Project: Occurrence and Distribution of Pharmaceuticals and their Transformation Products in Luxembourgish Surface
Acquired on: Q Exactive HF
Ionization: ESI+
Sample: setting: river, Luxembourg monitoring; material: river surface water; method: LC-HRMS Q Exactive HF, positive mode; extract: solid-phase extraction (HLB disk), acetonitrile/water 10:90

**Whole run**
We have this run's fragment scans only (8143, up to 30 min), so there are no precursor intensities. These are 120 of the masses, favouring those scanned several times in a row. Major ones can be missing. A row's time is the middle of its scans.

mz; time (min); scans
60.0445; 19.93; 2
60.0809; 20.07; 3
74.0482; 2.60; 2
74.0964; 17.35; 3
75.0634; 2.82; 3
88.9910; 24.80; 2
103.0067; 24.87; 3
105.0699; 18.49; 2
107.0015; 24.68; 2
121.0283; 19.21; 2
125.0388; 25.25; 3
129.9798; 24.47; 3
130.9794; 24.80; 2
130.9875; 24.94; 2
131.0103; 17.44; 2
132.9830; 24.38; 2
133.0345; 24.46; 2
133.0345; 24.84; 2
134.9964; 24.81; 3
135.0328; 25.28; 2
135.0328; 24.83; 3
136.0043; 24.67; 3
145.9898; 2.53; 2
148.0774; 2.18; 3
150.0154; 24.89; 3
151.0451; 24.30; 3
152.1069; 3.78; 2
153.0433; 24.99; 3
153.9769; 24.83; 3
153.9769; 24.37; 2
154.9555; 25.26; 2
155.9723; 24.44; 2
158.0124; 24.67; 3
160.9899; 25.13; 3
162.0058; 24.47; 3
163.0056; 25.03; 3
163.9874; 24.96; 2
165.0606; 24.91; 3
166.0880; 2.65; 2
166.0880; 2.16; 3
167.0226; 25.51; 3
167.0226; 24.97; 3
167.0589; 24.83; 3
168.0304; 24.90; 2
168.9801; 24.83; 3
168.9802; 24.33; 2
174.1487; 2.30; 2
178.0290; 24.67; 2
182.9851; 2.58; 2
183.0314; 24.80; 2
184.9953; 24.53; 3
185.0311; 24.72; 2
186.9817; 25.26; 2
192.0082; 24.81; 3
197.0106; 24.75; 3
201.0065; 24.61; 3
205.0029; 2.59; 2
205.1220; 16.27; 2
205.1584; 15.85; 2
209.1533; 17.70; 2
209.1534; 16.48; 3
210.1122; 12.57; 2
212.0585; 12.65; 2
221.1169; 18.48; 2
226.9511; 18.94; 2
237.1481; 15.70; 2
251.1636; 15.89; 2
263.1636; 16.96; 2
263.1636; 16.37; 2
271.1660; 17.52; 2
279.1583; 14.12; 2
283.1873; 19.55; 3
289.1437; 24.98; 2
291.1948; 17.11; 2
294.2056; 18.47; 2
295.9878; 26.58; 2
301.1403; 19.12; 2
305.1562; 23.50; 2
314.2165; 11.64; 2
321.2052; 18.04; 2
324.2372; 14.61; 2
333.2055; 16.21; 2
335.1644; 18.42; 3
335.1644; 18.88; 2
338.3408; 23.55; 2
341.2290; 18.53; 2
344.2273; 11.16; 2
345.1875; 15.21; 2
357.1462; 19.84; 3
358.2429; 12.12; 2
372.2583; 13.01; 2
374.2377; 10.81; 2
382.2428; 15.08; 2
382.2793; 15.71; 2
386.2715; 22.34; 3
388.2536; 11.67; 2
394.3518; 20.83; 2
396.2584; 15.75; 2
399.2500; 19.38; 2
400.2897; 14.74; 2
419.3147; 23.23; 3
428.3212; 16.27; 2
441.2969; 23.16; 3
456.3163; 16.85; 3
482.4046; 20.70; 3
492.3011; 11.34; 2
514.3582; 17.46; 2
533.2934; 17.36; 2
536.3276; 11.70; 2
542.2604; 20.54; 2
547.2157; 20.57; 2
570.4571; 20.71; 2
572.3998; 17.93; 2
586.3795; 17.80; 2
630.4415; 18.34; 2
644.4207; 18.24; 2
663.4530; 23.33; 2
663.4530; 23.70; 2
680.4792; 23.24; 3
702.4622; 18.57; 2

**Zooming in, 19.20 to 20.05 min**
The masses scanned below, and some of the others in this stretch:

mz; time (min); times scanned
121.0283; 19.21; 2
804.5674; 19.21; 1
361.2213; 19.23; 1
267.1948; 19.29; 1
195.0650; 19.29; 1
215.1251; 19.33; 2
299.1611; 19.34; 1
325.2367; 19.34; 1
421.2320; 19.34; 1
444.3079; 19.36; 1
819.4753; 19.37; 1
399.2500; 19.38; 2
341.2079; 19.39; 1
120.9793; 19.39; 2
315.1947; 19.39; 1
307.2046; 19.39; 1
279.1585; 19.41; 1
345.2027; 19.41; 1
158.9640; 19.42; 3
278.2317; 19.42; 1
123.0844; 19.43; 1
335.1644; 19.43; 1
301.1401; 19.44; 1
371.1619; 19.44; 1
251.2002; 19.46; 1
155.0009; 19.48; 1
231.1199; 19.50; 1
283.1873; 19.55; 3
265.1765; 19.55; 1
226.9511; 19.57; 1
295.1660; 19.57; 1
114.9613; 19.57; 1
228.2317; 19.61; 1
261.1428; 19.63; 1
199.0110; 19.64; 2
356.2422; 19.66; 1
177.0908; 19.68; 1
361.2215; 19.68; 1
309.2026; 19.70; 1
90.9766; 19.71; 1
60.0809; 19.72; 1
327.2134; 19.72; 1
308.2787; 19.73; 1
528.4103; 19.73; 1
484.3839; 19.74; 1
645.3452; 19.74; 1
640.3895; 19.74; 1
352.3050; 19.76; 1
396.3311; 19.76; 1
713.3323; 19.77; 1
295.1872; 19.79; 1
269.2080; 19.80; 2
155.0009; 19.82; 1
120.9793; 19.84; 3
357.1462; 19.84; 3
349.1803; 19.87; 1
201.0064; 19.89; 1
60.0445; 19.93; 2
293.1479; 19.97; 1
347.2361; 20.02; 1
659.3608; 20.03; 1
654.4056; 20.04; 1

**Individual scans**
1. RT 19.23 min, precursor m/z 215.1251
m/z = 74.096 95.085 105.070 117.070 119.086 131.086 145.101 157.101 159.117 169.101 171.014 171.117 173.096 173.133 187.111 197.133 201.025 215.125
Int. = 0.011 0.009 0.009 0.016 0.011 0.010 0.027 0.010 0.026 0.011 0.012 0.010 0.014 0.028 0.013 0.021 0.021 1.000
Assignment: Small ions: 74.096 C4H12N+.

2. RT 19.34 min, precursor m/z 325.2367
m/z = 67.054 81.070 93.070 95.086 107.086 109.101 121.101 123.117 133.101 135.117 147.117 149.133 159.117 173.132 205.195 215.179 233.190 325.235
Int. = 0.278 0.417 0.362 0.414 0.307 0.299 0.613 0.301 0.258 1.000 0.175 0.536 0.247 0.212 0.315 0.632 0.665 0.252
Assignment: Probably MG 16:3, C19H32O4, as [M+H]+. Estimated probability 0.87.
Peak assignments: 67.054 C5H7+ | 81.070 C6H9+ | 93.070 C7H9+ | 95.086 C7H11+ | 107.086 C8H11+ | 109.101 C8H13+ | 121.101 C9H13+ | 123.117 C9H15+ | 133.101 C10H13+ | 135.117 C10H15+ | 147.117 C11H15+ | 149.133 C11H17+ | 159.117 C12H15+ | 173.132 C13H17+ | 205.195 C15H25+ | 215.179 C16H23+ | 233.190 C16H25O+ | 325.235 precursor

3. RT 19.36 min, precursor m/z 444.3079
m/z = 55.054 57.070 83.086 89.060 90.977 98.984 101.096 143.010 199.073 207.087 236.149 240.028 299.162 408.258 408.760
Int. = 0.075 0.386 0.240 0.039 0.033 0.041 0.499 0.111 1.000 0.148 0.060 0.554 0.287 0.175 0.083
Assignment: Ion C20H47NO7P+, likely [M+NH4]+ of C20H43O7P; structure open. This scan alone may not settle the call. Estimated probability 0.80.
Peak assignments: 55.054 C4H7+ | 57.070 C4H9+ | 83.086 C6H11+ | 98.984 H4O4P+ | 101.096 C6H13O+ | 143.010 C2H8O5P+ | 199.073 C6H16O5P+ | 299.162 C12H28O6P+

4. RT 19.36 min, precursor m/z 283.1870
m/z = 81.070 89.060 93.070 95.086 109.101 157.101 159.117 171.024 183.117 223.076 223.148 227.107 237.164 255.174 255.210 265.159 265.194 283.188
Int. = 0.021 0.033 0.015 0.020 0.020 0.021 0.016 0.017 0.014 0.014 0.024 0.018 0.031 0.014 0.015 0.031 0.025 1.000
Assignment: Ion formula probably C14H28NaO4+. This spectrum alone may not be enough to confirm it.

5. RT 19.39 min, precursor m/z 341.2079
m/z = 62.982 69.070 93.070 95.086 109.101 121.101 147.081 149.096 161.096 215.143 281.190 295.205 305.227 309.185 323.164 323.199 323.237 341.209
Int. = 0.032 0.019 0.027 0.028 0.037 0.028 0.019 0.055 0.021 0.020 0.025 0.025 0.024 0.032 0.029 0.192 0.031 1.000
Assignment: Ion formula probably C20H30NaO3+. This scan alone may not settle the call. Estimated probability 0.79.
Peak assignments: 69.070 C5H9+ | 93.070 C7H9+ | 95.086 C7H11+ | 109.101 C8H13+ | 121.101 C9H13+ | 147.081 C10H11O+ | 149.096 C10H13O+ | 161.096 C11H13O+ | 215.143 C15H19O+ | 281.190 C20H25O+ | 323.199 C20H28NaO2+ | 341.209 precursor

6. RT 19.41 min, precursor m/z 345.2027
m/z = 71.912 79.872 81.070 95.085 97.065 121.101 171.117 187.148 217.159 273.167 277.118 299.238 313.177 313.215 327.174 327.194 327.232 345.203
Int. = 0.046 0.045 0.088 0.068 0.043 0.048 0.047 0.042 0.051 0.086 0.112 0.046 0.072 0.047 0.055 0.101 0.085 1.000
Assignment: Composition C19H30NaO4+; not identified further. This scan alone may not settle the call.

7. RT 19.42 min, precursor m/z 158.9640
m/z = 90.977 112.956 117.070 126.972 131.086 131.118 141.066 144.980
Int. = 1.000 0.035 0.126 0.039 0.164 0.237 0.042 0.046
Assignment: Likely salt cluster ion. Estimated probability 0.80.

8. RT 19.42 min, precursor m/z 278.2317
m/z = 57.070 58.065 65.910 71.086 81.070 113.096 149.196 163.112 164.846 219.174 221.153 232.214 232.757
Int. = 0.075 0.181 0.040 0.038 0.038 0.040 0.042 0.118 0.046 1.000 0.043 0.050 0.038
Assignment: Small ions: 58.065 C3H8N+, 57.070 C4H9+.

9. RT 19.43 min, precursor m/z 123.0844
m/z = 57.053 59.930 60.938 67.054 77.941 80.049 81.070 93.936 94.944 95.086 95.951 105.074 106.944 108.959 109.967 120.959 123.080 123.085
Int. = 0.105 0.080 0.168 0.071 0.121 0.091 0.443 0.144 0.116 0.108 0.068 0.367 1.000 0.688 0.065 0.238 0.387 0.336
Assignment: Likely inorganic or metal-containing ion. This scan alone may not settle the call. Estimated probability 0.78.

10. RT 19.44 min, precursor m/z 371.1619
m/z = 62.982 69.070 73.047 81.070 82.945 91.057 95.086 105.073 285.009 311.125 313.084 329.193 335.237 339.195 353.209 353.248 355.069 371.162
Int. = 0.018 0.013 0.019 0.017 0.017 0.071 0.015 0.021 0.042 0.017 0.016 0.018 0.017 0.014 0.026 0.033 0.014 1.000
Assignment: Small ions: 95.086 C7H11+, 81.070 C6H9+, 69.070 C5H9+.

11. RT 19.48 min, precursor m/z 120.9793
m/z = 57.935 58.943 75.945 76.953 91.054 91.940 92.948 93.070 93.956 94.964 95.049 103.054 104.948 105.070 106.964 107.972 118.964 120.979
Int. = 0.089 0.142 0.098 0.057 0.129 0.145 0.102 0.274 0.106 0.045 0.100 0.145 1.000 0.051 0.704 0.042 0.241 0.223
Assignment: Likely inorganic or metal-containing ion. Estimated probability 0.80.

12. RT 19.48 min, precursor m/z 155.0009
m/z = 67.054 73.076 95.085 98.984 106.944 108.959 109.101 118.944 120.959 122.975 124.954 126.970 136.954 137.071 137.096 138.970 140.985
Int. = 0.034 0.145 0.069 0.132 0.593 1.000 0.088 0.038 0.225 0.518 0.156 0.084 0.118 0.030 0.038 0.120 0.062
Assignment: Precursor loses CH4O to 122.975, C2H6O to 108.959.

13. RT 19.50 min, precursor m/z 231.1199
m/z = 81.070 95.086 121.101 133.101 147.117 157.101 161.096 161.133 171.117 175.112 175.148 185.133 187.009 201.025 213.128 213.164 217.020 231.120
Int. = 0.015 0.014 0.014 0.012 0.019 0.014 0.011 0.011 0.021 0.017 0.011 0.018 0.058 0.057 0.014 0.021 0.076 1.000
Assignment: Small ions: 171.117 C13H15+, 157.101 C12H13+, 147.117 C11H15+, 133.101 C10H13+, 121.101 C9H13+, 95.086 C7H11+, 81.070 C6H9+.

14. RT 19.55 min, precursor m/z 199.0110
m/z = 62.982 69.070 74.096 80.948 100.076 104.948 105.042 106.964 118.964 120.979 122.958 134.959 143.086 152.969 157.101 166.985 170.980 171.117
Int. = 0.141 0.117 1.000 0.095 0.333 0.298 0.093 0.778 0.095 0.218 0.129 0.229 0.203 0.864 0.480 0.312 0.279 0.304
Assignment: Reads as nickel adduct ion (NiC4H13O5+). Estimated probability 0.73.

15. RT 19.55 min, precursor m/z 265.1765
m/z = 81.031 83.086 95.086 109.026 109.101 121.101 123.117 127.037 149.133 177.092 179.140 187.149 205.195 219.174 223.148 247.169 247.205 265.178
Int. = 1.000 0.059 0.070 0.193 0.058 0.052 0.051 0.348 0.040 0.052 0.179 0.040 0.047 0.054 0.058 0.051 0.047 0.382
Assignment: Ion formula probably C11H25N2O5+. This spectrum alone may not be enough to confirm it. Much of the strong signal is not assigned to this ion.

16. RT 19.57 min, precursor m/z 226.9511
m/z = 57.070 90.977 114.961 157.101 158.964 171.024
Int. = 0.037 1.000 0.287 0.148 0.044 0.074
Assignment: Likely salt cluster ion. Estimated probability 0.97.

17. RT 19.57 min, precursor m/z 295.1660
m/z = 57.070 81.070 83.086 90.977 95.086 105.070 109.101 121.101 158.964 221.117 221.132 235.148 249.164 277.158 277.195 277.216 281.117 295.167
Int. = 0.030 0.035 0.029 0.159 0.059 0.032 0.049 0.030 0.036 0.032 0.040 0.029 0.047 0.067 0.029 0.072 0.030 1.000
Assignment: Ion formula probably C18H24NaO2+. This ion alone may not settle the call.

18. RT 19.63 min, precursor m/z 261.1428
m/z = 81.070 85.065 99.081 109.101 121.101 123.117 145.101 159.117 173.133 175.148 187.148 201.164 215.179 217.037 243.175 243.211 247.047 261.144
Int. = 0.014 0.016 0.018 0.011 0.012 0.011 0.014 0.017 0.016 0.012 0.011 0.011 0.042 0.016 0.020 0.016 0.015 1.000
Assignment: Small ions: 173.133 C13H17+, 159.117 C12H15+, 145.101 C11H13+, 123.117 C9H15+, 121.101 C9H13+, 109.101 C8H13+, 99.081 C6H11O+, 81.070 C6H9+.

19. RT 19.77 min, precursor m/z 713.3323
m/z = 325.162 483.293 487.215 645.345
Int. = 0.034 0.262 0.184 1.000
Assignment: Ranked ion formulas (unconfirmed): C33H54NaO15+, score 0.22.

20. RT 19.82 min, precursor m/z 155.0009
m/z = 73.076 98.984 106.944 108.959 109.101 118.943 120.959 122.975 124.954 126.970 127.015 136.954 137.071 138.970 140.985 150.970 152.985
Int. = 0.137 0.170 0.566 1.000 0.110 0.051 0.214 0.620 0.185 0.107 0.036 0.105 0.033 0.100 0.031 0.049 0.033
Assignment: Precursor loses C2H4 to 126.970, CH4O to 122.975, C2H6O to 108.959.

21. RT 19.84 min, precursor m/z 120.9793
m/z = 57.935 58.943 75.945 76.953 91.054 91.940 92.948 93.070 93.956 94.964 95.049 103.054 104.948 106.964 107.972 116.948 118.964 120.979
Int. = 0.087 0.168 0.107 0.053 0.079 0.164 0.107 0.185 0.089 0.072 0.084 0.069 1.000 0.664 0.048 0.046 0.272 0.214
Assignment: Likely inorganic or metal-containing ion. Estimated probability 0.80.

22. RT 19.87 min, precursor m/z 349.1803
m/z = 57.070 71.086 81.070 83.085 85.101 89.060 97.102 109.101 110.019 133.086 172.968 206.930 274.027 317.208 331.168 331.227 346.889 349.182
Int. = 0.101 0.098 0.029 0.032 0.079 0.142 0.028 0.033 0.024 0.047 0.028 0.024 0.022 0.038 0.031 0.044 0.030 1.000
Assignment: Small ions: 133.086 C6H13O3+, 109.101 C8H13+, 97.102 C7H13+, 89.060 C4H9O2+, 85.101 C6H13+, 83.085 C6H11+, 81.070 C6H9+, 71.086 C5H11+, 57.070 C4H9+. Often a marker: 133.086 (polyethylene glycol unit), 89.060 (polyethylene glycol unit); isomers are possible.

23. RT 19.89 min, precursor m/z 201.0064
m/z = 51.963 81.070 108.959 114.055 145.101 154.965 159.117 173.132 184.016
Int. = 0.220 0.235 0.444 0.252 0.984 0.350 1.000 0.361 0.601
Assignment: Precursor loses C2H6O to 154.965.

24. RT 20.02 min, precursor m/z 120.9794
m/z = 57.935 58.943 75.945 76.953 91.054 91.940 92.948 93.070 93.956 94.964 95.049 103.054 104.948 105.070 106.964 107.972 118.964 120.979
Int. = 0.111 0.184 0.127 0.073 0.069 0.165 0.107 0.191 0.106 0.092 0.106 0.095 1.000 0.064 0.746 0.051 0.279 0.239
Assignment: Likely inorganic or metal-containing ion. Estimated probability 0.80.

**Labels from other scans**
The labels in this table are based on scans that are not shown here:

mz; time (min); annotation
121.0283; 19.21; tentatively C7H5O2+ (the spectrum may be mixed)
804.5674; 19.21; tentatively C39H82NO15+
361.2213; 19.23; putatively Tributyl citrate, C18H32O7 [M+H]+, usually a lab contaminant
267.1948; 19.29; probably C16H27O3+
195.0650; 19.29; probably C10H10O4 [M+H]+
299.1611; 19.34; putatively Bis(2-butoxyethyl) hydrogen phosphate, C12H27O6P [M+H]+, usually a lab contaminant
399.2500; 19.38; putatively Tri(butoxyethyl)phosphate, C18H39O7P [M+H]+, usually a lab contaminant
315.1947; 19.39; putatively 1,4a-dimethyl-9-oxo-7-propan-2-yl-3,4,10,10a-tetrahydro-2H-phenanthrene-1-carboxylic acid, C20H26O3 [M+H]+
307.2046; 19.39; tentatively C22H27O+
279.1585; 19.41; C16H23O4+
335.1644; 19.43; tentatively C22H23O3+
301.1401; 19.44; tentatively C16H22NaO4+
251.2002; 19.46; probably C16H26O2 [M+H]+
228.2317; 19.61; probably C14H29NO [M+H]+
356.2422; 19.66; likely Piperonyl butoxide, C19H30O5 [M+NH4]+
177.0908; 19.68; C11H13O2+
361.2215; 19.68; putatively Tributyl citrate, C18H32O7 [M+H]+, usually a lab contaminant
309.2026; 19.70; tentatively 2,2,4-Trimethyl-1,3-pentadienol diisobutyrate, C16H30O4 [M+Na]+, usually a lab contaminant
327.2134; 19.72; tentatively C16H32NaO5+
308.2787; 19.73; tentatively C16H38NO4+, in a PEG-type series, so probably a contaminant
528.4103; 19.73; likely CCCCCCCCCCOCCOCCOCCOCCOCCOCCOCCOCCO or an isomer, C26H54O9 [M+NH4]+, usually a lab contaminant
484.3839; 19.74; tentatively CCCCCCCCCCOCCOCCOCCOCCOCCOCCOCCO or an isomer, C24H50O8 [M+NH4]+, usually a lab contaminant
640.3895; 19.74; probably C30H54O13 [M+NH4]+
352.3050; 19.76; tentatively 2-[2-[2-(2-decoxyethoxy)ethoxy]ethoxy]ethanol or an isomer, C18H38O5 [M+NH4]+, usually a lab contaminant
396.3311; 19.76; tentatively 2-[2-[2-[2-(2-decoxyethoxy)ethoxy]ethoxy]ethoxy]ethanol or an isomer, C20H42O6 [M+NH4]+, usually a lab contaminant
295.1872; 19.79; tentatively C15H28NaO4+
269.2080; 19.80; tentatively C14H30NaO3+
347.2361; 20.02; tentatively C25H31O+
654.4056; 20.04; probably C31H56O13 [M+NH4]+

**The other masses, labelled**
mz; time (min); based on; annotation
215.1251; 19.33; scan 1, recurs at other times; no label (perhaps background, or a peak's tail)
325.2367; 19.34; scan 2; likely MG 16:3, C19H32O4 [M+H]+
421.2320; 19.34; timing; probably [M+Na]+ of the molecule that gives 399.2500 (putatively Tri(butoxyethyl)phosphate), usually a lab contaminant
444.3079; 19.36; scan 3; probably C20H43O7P [M+NH4]+
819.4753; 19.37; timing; probably [2M+Na]+ of the molecule that gives 399.2500 (putatively Tri(butoxyethyl)phosphate), usually a lab contaminant
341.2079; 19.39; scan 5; tentatively C20H30NaO3+
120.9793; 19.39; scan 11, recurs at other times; probably an inorganic or metal-containing ion (perhaps background, or a peak's tail)
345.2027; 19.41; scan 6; probably C19H30NaO4+
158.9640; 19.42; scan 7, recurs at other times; probably a salt cluster ion (perhaps background, or a peak's tail)
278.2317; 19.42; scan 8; no label
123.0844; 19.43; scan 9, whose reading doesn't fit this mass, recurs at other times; no label (perhaps background, or a peak's tail)
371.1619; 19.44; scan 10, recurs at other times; no label (perhaps background, or a peak's tail)
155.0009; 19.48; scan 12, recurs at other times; no label (perhaps background, or a peak's tail)
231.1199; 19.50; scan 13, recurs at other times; no label (perhaps background, or a peak's tail)
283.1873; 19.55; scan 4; tentatively C14H28NaO4+
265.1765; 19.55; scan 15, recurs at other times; tentatively C11H25N2O5+ (the spectrum may be mixed) (perhaps background, or a peak's tail)
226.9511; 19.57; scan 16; probably a salt cluster ion
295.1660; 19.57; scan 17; tentatively C18H24NaO2+
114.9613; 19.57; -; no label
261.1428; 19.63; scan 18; no label
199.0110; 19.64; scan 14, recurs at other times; probably a nickel adduct ion (perhaps background, or a peak's tail)
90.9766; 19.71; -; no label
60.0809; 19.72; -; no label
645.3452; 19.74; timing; probably [M+Na]+ of the molecule that gives 640.3895 (C30H54O13)
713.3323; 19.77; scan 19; no label
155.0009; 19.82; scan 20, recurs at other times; no label (perhaps background, or a peak's tail)
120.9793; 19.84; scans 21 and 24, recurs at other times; probably an inorganic or metal-containing ion (perhaps background, or a peak's tail)
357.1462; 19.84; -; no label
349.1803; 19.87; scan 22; no label
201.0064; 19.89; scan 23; no label
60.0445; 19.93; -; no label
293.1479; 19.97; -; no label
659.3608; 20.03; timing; probably [M+Na]+ of the molecule that gives 654.4056 (C31H56O13)

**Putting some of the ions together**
- At 19.38 min, 3 masses probably come from one molecule, putatively Tri(butoxyethyl)phosphate (C18H39O7P), usually a lab contaminant: 399.2500 [M+H]+, 421.2320 [M+Na]+ and 819.4753 [2M+Na]+.
- At 19.74 min, 2 masses probably come from one molecule, C30H54O13: 640.3895 [M+NH4]+ and 645.3452 [M+Na]+.
- At 20.04 min, 2 masses probably come from one molecule, C31H56O13: 654.4056 [M+NH4]+ and 659.3608 [M+Na]+.